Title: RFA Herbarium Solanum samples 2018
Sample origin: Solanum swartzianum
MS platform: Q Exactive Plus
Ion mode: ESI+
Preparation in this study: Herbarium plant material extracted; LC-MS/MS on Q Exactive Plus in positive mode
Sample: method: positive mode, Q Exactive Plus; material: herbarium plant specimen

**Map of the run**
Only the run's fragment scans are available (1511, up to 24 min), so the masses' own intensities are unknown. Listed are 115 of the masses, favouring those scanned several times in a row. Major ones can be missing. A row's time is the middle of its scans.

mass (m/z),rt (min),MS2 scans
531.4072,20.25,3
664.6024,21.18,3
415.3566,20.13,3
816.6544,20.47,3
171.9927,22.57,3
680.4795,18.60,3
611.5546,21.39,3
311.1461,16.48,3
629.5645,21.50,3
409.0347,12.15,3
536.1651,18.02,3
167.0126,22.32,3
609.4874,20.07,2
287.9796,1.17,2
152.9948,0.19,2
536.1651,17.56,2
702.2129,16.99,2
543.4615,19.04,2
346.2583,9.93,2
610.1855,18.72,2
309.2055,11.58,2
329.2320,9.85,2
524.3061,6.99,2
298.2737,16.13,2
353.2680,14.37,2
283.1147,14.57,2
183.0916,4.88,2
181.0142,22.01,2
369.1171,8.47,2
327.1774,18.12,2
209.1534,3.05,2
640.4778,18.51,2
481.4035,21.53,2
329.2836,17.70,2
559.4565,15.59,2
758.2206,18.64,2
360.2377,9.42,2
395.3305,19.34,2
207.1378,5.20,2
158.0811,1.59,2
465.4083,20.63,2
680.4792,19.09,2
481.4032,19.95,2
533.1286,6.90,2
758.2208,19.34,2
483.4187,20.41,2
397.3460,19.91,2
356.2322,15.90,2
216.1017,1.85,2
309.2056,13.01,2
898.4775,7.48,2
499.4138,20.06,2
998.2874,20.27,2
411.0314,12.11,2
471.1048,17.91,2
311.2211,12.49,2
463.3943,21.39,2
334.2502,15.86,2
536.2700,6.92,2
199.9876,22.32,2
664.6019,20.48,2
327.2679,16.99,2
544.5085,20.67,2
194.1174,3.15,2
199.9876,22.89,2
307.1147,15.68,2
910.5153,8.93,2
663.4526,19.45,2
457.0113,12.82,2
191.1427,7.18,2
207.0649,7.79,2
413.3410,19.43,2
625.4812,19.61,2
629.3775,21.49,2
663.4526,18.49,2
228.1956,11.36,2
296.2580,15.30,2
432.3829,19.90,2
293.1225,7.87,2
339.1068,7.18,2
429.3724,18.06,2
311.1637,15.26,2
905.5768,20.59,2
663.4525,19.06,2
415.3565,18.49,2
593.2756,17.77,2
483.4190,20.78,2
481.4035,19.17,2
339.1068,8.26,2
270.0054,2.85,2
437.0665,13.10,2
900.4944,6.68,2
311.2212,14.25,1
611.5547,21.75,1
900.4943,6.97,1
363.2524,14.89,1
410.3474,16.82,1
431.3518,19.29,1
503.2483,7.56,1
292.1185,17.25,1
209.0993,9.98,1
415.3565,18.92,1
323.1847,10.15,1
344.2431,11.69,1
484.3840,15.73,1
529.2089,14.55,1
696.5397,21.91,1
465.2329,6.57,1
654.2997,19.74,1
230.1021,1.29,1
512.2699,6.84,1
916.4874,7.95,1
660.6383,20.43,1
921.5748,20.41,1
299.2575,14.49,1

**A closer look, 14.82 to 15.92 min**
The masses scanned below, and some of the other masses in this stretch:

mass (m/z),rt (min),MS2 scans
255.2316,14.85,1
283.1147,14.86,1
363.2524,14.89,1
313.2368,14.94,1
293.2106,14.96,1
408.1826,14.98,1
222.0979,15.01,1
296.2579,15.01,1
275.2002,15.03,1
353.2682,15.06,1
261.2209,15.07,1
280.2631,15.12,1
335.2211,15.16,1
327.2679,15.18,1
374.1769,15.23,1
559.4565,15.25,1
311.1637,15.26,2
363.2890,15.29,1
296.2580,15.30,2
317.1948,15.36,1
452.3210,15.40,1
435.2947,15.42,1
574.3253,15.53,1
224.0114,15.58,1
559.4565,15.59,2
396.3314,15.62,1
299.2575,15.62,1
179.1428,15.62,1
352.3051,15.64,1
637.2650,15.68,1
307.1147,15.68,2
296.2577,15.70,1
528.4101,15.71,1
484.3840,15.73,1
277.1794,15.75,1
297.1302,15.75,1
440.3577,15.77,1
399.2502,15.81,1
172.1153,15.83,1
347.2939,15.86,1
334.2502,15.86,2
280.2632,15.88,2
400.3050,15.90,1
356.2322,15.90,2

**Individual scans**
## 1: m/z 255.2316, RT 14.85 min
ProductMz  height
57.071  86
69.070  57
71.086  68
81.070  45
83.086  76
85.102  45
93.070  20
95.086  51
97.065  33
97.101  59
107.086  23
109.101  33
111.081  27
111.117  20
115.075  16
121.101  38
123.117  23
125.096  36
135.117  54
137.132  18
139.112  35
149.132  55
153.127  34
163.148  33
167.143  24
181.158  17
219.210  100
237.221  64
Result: The ion is C16H31O2+. (p = 1.00).
Peaks: 57.071 C4H9+ | 69.070 C5H9+ | 71.086 C5H11+ | 81.070 C6H9+ | 83.086 C6H11+ | 85.102 C6H13+ | 93.070 C7H9+ | 95.086 C7H11+ | 97.065 C6H9O+ | 97.101 C7H13+ | 107.086 C8H11+ | 109.101 C8H13+ | 111.081 C7H11O+ | 111.117 C8H15+ | 115.075 C6H11O2+ | 121.101 C9H13+ | 123.117 C9H15+ | 125.096 C8H13O+ | 135.117 C10H15+ | 137.132 C10H17+ | 139.112 C9H15O+ | 153.127 C10H17O+ | 167.143 C11H19O+ | 181.158 C12H21O+ | 219.210 C16H27+ | 237.221 C16H29O+

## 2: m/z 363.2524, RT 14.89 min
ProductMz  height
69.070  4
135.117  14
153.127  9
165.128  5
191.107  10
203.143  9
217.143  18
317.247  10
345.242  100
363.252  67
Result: The ion is C22H35O4+. (p = 1.00).
Peaks: 69.070 C5H9+ | 135.117 C10H15+ | 153.127 C10H17O+ | 165.128 C11H17O+ | 191.107 C12H15O2+ | 203.143 C14H19O+ | 217.143 C11H21O4+ | 317.247 C21H33O2+ | 345.242 C22H33O3+ | 363.252 precursor

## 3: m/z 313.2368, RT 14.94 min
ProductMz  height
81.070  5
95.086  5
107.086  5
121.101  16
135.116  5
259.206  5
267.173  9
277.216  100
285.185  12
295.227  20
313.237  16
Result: The ion is C18H33O4+. (p = 0.99).
Peaks: 81.070 C6H9+ | 95.086 C7H11+ | 107.086 C8H11+ | 121.101 C9H13+ | 135.116 C10H15+ | 259.206 C18H27O+ | 277.216 C18H29O2+ | 295.227 C18H31O3+ | 313.237 precursor

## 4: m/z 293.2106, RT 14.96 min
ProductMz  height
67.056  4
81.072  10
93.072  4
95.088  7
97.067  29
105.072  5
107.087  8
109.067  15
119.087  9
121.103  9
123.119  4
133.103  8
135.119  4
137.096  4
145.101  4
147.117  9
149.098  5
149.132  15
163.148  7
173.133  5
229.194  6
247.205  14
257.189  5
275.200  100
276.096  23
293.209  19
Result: Likely formula C18H28O3 ([M+H]+, ion C18H29O3+). (p = 0.77).
Peaks: 137.096 C9H13O+ | 145.101 C11H13+ | 147.117 C11H15+ | 149.132 C11H17+ | 163.148 C12H19+ | 173.133 C13H17+ | 229.194 C17H25+ | 247.205 C17H27O+ | 257.189 C18H25O+ | 275.200 C18H27O2+ | 293.209 precursor

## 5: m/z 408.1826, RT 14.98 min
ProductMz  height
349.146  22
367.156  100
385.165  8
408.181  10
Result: Tentative formulas, best first: C21H30NO5S+ 0.08. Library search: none.

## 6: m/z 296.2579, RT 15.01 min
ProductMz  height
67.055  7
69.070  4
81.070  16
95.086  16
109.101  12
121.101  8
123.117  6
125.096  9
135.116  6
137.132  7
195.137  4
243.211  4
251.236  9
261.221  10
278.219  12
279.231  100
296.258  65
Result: The ion is C18H34NO2+. (p = 1.00).
Peaks: 67.055 C5H7+ | 69.070 C5H9+ | 81.070 C6H9+ | 95.086 C7H11+ | 109.101 C8H13+ | 121.101 C9H13+ | 123.117 C9H15+ | 125.096 C8H13O+ | 135.116 C10H15+ | 137.132 C10H17+ | 195.137 C12H19O2+ | 243.211 C18H27+ | 251.236 C17H31O+ | 261.221 C18H29O+ | 279.231 C18H31O2+ | 296.258 precursor

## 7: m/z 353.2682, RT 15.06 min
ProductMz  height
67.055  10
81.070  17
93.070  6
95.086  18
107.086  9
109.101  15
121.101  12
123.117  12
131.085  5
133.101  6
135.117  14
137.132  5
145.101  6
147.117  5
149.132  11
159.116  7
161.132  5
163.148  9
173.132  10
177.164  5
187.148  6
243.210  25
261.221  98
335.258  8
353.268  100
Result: The ion is C21H37O4+. (p = 1.00). Likely class: Fatty Acyls.
Peaks: 67.055 C5H7+ | 81.070 C6H9+ | 93.070 C7H9+ | 95.086 C7H11+ | 107.086 C8H11+ | 109.101 C8H13+ | 121.101 C9H13+ | 123.117 C9H15+ | 131.085 C10H11+ | 133.101 C10H13+ | 135.117 C10H15+ | 137.132 C10H17+ | 145.101 C11H13+ | 147.117 C11H15+ | 149.132 C11H17+ | 159.116 C12H15+ | 161.132 C12H17+ | 163.148 C12H19+ | 173.132 C13H17+ | 177.164 C13H21+ | 187.148 C14H19+ | 243.210 C18H27+ | 261.221 C18H29O+ | 335.258 C21H35O3+ | 353.268 precursor

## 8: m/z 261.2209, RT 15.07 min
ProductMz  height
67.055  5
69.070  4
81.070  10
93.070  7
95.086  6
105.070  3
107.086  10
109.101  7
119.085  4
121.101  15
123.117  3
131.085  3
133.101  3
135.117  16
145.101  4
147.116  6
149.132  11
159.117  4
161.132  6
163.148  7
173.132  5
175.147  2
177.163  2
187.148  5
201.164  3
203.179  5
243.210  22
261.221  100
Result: The ion is C18H29O+. (p = 1.00).
Peaks: 67.055 C5H7+ | 69.070 C5H9+ | 81.070 C6H9+ | 93.070 C7H9+ | 95.086 C7H11+ | 105.070 C8H9+ | 107.086 C8H11+ | 109.101 C8H13+ | 119.085 C9H11+ | 121.101 C9H13+ | 123.117 C9H15+ | 131.085 C10H11+ | 133.101 C10H13+ | 135.117 C10H15+ | 145.101 C11H13+ | 147.116 C11H15+ | 149.132 C11H17+ | 159.117 C12H15+ | 161.132 C12H17+ | 163.148 C12H19+ | 173.132 C13H17+ | 175.147 C13H19+ | 177.163 C13H21+ | 187.148 C14H19+ | 201.164 C15H21+ | 203.179 C15H23+ | 243.210 C18H27+ | 261.221 precursor

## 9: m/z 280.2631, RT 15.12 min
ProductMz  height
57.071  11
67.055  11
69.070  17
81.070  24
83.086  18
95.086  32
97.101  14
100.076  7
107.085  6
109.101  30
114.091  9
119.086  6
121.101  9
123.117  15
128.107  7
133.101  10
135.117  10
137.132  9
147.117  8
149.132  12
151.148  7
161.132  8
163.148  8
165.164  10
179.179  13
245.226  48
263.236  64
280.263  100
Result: Likely formula C18H33NO ([M+H]+, ion C18H34NO+). (p = 0.84).
Peaks: 57.071 C4H9+ | 67.055 C5H7+ | 69.070 C5H9+ | 81.070 C6H9+ | 83.086 C6H11+ | 95.086 C7H11+ | 97.101 C7H13+ | 100.076 C5H10NO+ | 107.085 C8H11+ | 109.101 C8H13+ | 114.091 C6H12NO+ | 119.086 C9H11+ | 121.101 C9H13+ | 123.117 C9H15+ | 128.107 C7H14NO+ | 133.101 C10H13+ | 135.117 C10H15+ | 137.132 C10H17+ | 147.117 C11H15+ | 149.132 C11H17+ | 151.148 C11H19+ | 163.148 C12H19+ | 165.164 C12H21+ | 179.179 C13H23+ | 245.226 C18H29+ | 263.236 C18H31O+ | 280.263 precursor

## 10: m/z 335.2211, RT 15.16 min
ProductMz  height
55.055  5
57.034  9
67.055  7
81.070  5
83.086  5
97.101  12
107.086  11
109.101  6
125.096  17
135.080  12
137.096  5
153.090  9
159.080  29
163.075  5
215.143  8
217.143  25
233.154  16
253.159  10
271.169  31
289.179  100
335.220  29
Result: A weak lead: FA 18:5;O2 ethyl ester, C20H30O4, [M+H]+. (p = 0.54).
Peaks: 55.055 C4H7+ | 57.034 C3H5O+ | 67.055 C5H7+ | 81.070 C6H9+ | 83.086 C6H11+ | 97.101 C7H13+ | 107.086 C8H11+ | 109.101 C8H13+ | 125.096 C8H13O+ | 135.080 C9H11O+ | 137.096 C9H13O+ | 153.090 C9H13O2+ | 159.080 C11H11O+ | 163.075 C10H11O2+ | 215.143 C15H19O+ | 217.143 C11H21O4+ | 233.154 C15H21O2+ | 253.159 C18H21O+ | 271.169 C18H23O2+ | 289.179 C18H25O3+ | 335.220 precursor

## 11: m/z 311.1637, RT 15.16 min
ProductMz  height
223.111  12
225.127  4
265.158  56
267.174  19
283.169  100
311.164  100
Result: The ion is C20H23O3+. (p = 0.97).
Peaks: 223.111 C16H15O+ | 225.127 C16H17O+ | 265.158 C19H21O+ | 267.174 C19H23O+ | 283.169 C19H23O2+ | 311.164 precursor

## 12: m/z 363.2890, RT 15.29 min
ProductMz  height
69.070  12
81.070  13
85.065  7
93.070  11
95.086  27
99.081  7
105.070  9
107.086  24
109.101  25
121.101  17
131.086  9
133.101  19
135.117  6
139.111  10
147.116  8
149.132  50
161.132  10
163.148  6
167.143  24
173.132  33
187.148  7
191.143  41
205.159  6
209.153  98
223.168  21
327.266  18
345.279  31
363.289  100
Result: Best ion formula, uncertain: C23H39O3+. (p = 0.87).
Peaks: 69.070 C5H9+ | 81.070 C6H9+ | 85.065 C5H9O+ | 93.070 C7H9+ | 95.086 C7H11+ | 99.081 C6H11O+ | 105.070 C8H9+ | 107.086 C8H11+ | 109.101 C8H13+ | 121.101 C9H13+ | 131.086 C10H11+ | 133.101 C10H13+ | 135.117 C10H15+ | 139.111 C9H15O+ | 147.116 C11H15+ | 149.132 C11H17+ | 161.132 C12H17+ | 163.148 C12H19+ | 167.143 C11H19O+ | 173.132 C13H17+ | 187.148 C14H19+ | 191.143 C13H19O+ | 205.159 C14H21O+ | 209.153 C13H21O2+ | 223.168 C14H23O2+ | 345.279 C23H37O2+ | 363.289 precursor

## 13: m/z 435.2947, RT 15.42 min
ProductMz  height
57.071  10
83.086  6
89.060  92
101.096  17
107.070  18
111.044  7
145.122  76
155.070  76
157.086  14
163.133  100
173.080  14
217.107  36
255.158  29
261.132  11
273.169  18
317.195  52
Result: Level 2: Bis[2-(2-butoxyethoxy)ethyl] hexandioate | C22H42O8 | [M+H]+ | CCCCOCCOCCOC(=O)CCCCC(=O)OCCOCCOCCCC Regioisomers cannot be ruled out by MS2.
Peaks: 57.071 C4H9+ (piece *CCCC) | 89.060 C4H9O2+ | 101.096 C6H13O+ (piece *CCOCCCC) | 107.070 C4H11O3+ | 111.044 C6H7O2+ | 145.122 C8H17O2+ (piece *CCOCCOCCCC) | 155.070 C8H11O3+ | 157.086 C8H13O3+ | 163.133 C8H19O3+ (piece *OCCOCCOCCCC) | 173.080 C8H13O4+ | 217.107 C10H17O5+ | 261.132 C12H21O6+ | 273.169 C14H25O5+ (piece *C(=O)CCCCC(=O)OCCOCCOCCCC) | 317.195 C16H29O6+ (piece *CCOC(=O)CCCCC(=O)OCCOCCOCCCC)

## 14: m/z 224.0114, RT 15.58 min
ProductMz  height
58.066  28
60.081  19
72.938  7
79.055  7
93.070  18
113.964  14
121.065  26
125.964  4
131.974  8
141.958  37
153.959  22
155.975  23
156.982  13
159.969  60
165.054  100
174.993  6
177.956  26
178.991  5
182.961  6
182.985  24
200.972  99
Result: Formula: undetermined. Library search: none.

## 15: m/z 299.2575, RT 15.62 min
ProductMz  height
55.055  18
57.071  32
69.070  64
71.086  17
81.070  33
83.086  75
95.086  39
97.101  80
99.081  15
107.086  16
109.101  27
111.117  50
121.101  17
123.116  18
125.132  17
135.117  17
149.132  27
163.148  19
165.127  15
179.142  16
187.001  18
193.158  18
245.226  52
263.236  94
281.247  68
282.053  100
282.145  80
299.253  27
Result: Best ion formula, uncertain: C18H35O3+. (p = 0.80).
Peaks: 55.055 C4H7+ | 57.071 C4H9+ | 69.070 C5H9+ | 71.086 C5H11+ | 81.070 C6H9+ | 83.086 C6H11+ | 95.086 C7H11+ | 97.101 C7H13+ | 99.081 C6H11O+ | 107.086 C8H11+ | 109.101 C8H13+ | 111.117 C8H15+ | 121.101 C9H13+ | 123.116 C9H15+ | 125.132 C9H17+ | 135.117 C10H15+ | 149.132 C11H17+ | 163.148 C12H19+ | 245.226 C18H29+ | 263.236 C18H31O+ | 281.247 C18H33O2+

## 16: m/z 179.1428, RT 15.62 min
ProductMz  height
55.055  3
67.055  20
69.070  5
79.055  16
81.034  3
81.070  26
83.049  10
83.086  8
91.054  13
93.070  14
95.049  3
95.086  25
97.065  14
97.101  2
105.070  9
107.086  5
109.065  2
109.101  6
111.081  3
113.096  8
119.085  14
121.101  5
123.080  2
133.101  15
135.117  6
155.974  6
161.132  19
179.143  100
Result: The ion is C12H19O+. (p = 1.00).
Peaks: 55.055 C4H7+ | 67.055 C5H7+ | 69.070 C5H9+ | 79.055 C6H7+ | 81.034 C5H5O+ | 81.070 C6H9+ | 83.049 C5H7O+ | 83.086 C6H11+ | 91.054 C7H7+ | 93.070 C7H9+ | 95.049 C6H7O+ | 95.086 C7H11+ | 97.065 C6H9O+ | 97.101 C7H13+ | 105.070 C8H9+ | 107.086 C8H11+ | 109.065 C7H9O+ | 109.101 C8H13+ | 111.081 C7H11O+ | 113.096 C7H13O+ | 119.085 C9H11+ | 121.101 C9H13+ | 123.080 C8H11O+ | 133.101 C10H13+ | 135.117 C10H15+ | 161.132 C12H17+ | 179.143 precursor

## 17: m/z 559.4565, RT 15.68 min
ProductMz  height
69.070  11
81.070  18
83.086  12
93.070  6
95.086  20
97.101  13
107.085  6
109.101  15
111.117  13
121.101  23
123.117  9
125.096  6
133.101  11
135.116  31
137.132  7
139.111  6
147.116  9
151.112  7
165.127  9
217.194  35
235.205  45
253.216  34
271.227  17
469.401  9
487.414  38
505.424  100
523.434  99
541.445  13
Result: Likely formula C32H62O7 ([M+H]+, ion C32H63O7+). (p = 0.98).
Peaks: 69.070 C5H9+ | 81.070 C6H9+ | 83.086 C6H11+ | 93.070 C7H9+ | 95.086 C7H11+ | 97.101 C7H13+ | 107.085 C8H11+ | 109.101 C8H13+ | 111.117 C8H15+ | 121.101 C9H13+ | 123.117 C9H15+ | 125.096 C8H13O+ | 133.101 C10H13+ | 135.116 C10H15+ | 137.132 C10H17+ | 139.111 C9H15O+ | 147.116 C11H15+ | 151.112 C10H15O+ | 165.127 C11H17O+ | 217.194 C16H25+ | 235.205 C16H27O+ | 253.216 C16H29O2+ | 271.227 C16H31O3+ | 487.414 C32H55O3+ | 505.424 C32H57O4+ | 523.434 C32H59O5+ | 541.445 C32H61O6+
Candidates for C32H62O7 [M+H]+, with the chance of each: O=C(O)CCCCCCCCC(O)CCCCCCOC(=O)CCCCCCCCC(O)CCCCCCO (10%) | O=C(O)CCCCCCCCC(CCCCCCO)OC(=O)CCCCCCCCC(O)CCCCCCO (6%) | something else (84%)

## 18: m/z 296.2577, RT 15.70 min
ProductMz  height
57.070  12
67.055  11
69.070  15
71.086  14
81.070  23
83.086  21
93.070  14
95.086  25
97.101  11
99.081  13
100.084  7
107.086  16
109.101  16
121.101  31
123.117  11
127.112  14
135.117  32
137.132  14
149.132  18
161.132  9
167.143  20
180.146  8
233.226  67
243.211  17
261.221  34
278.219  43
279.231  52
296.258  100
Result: The ion is C18H34NO2+. (p = 1.00).
Peaks: 57.070 C4H9+ | 67.055 C5H7+ | 69.070 C5H9+ | 71.086 C5H11+ | 81.070 C6H9+ | 83.086 C6H11+ | 93.070 C7H9+ | 95.086 C7H11+ | 97.101 C7H13+ | 99.081 C6H11O+ | 107.086 C8H11+ | 109.101 C8H13+ | 121.101 C9H13+ | 123.117 C9H15+ | 127.112 C8H15O+ | 135.117 C10H15+ | 137.132 C10H17+ | 149.132 C11H17+ | 161.132 C12H17+ | 167.143 C11H19O+ | 233.226 C17H29+ | 243.211 C18H27+ | 261.221 C18H29O+ | 279.231 C18H31O2+ | 296.258 precursor

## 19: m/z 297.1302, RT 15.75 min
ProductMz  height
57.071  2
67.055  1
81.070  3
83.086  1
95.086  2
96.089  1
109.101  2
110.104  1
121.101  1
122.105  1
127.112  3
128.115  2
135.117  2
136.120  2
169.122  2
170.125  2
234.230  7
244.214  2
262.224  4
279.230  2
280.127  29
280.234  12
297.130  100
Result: By mass alone: 169.122 C10H17O2+, 135.117 C10H15+, 127.112 C8H15O+, 121.101 C9H13+, 109.101 C8H13+, 95.086 C7H11+, 81.070 C6H9+. Formula: undetermined. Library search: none.

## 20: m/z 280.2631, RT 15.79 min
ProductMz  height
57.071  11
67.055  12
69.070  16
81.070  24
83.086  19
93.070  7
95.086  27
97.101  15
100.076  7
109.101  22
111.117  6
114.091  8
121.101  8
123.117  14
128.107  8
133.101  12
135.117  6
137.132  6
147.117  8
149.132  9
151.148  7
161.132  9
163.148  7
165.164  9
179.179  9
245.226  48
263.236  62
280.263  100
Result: The ion is C18H34NO+. (p = 1.00).
Peaks: 57.071 C4H9+ | 67.055 C5H7+ | 69.070 C5H9+ | 81.070 C6H9+ | 83.086 C6H11+ | 93.070 C7H9+ | 95.086 C7H11+ | 97.101 C7H13+ | 100.076 C5H10NO+ | 109.101 C8H13+ | 111.117 C8H15+ | 114.091 C6H12NO+ | 121.101 C9H13+ | 123.117 C9H15+ | 128.107 C7H14NO+ | 133.101 C10H13+ | 135.117 C10H15+ | 137.132 C10H17+ | 147.117 C11H15+ | 149.132 C11H17+ | 151.148 C11H19+ | 163.148 C12H19+ | 165.164 C12H21+ | 179.179 C13H23+ | 245.226 C18H29+ | 263.236 C18H31O+ | 280.263 precursor

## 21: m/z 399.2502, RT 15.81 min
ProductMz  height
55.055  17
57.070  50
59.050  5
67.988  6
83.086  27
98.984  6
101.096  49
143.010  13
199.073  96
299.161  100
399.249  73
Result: Tri(butoxyethyl)phosphate, C18H39O7P, [M+H]+, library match (level 2). SMILES CCCCOCCOP(=O)(OCCOCCCC)OCCOCCCC.
Peaks: 55.055 C4H7+ | 57.070 C4H9+ | 59.050 C3H7O+ | 83.086 C6H11+ | 98.984 H4O4P+ | 101.096 C6H13O+ | 143.010 C2H8O5P+ | 199.073 C6H16O5P+ | 299.161 C12H28O6P+ | 399.249 precursor

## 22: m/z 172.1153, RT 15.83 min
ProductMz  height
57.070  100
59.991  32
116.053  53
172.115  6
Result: Likely formula C9H17NS ([M+H]+, ion C9H18NS+). (p = 0.99).
Peaks: 57.070 C4H9+ | 59.991 CH2NS+ | 116.053 C5H10NS+ | 172.115 precursor
Candidates for C9H17NS [M+H]+, with the chance of each: 1-isothiocyanato-2,4,4-trimethylpentane, CC(CN=C=S)CC(C)(C)C (12%) | 1-isothiocyanatooctane, CCCCCCCCN=C=S (11%) | CC(C)CCCCCN=C=S (in silico) (9%) | 1-isothiocyanato-2-methylheptane, CCCCCC(C)CN=C=S (3%) | something else (65%)

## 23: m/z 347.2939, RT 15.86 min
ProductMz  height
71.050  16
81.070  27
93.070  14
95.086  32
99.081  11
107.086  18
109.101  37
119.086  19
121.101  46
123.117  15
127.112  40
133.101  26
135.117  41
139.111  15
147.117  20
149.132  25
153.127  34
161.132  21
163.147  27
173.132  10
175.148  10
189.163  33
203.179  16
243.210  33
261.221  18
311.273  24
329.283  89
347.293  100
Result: The ion is C23H39O2+. (p = 0.99).
Peaks: 71.050 C4H7O+ | 81.070 C6H9+ | 93.070 C7H9+ | 95.086 C7H11+ | 99.081 C6H11O+ | 107.086 C8H11+ | 109.101 C8H13+ | 119.086 C9H11+ | 121.101 C9H13+ | 123.117 C9H15+ | 127.112 C8H15O+ | 133.101 C10H13+ | 135.117 C10H15+ | 139.111 C9H15O+ | 147.117 C11H15+ | 149.132 C11H17+ | 153.127 C10H17O+ | 161.132 C12H17+ | 163.147 C12H19+ | 173.132 C13H17+ | 175.148 C13H19+ | 189.163 C14H21+ | 203.179 C15H23+ | 243.210 C18H27+ | 261.221 C18H29O+ | 311.273 C23H35+ | 329.283 C23H37O+ | 347.293 precursor

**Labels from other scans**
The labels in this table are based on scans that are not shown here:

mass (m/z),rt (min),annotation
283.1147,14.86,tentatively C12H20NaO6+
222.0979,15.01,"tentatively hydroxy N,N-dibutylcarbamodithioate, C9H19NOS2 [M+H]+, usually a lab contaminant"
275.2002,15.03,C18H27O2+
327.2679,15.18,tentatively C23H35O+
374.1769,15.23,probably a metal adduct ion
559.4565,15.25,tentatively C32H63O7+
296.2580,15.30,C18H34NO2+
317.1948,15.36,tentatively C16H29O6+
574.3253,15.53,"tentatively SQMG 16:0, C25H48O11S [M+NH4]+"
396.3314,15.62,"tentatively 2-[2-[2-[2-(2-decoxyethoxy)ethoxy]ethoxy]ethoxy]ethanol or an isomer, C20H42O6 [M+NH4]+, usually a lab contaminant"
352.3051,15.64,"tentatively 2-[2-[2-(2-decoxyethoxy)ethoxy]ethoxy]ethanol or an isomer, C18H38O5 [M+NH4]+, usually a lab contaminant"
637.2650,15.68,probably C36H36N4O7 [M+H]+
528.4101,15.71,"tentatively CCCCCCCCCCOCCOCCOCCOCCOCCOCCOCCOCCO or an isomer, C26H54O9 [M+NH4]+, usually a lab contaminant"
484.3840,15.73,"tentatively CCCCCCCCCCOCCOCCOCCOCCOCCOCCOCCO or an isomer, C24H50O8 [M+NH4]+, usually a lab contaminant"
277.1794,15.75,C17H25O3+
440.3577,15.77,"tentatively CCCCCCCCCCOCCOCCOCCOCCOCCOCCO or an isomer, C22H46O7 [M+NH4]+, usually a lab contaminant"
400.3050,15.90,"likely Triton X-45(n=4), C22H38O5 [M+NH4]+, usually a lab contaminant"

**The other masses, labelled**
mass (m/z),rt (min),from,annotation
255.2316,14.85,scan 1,C16H31O2+
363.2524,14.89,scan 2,C22H35O4+
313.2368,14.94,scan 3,C18H33O4+
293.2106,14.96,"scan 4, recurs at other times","probably C18H28O3 [M+H]+ (perhaps background, or a peak's tail)"
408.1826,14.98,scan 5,unlabelled
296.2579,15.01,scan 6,C18H34NO2+
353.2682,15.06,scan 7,C21H37O4+
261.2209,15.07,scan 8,C18H29O+
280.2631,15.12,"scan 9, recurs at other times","probably C18H33NO [M+H]+ (perhaps background, or a peak's tail)"
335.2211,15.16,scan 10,"tentatively FA 18:5;O2 ethyl ester, C20H30O4 [M+H]+"
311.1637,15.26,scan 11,C20H23O3+
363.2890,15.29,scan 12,tentatively C23H39O3+
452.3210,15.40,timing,"probably [M+NH4]+ of the molecule that gives 435.2947 (putatively Bis[2-(2-butoxyethoxy)ethyl] hexandioate), usually a lab contaminant"
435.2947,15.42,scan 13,"putatively Bis[2-(2-butoxyethoxy)ethyl] hexandioate, C22H42O8 [M+H]+, usually a lab contaminant"
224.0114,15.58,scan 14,unlabelled
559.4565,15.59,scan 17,probably C32H62O7 [M+H]+
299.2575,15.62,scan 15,tentatively C18H35O3+
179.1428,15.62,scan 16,C12H19O+
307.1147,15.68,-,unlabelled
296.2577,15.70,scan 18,C18H34NO2+
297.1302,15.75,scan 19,unlabelled
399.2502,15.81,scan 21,"putatively Tri(butoxyethyl)phosphate, C18H39O7P [M+H]+, usually a lab contaminant"
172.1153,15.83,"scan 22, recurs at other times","probably C9H17NS [M+H]+ (perhaps background, or a peak's tail)"
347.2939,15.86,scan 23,C23H39O2+
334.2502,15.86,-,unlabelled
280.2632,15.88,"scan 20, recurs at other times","C18H34NO+ (perhaps background, or a peak's tail)"
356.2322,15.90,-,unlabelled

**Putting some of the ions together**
- At 15.42 min, 2 masses probably come from one molecule, putatively Bis[2-(2-butoxyethoxy)ethyl] hexandioate (C22H42O8), usually a lab contaminant: 435.2947 [M+H]+ and 452.3210 [M+NH4]+.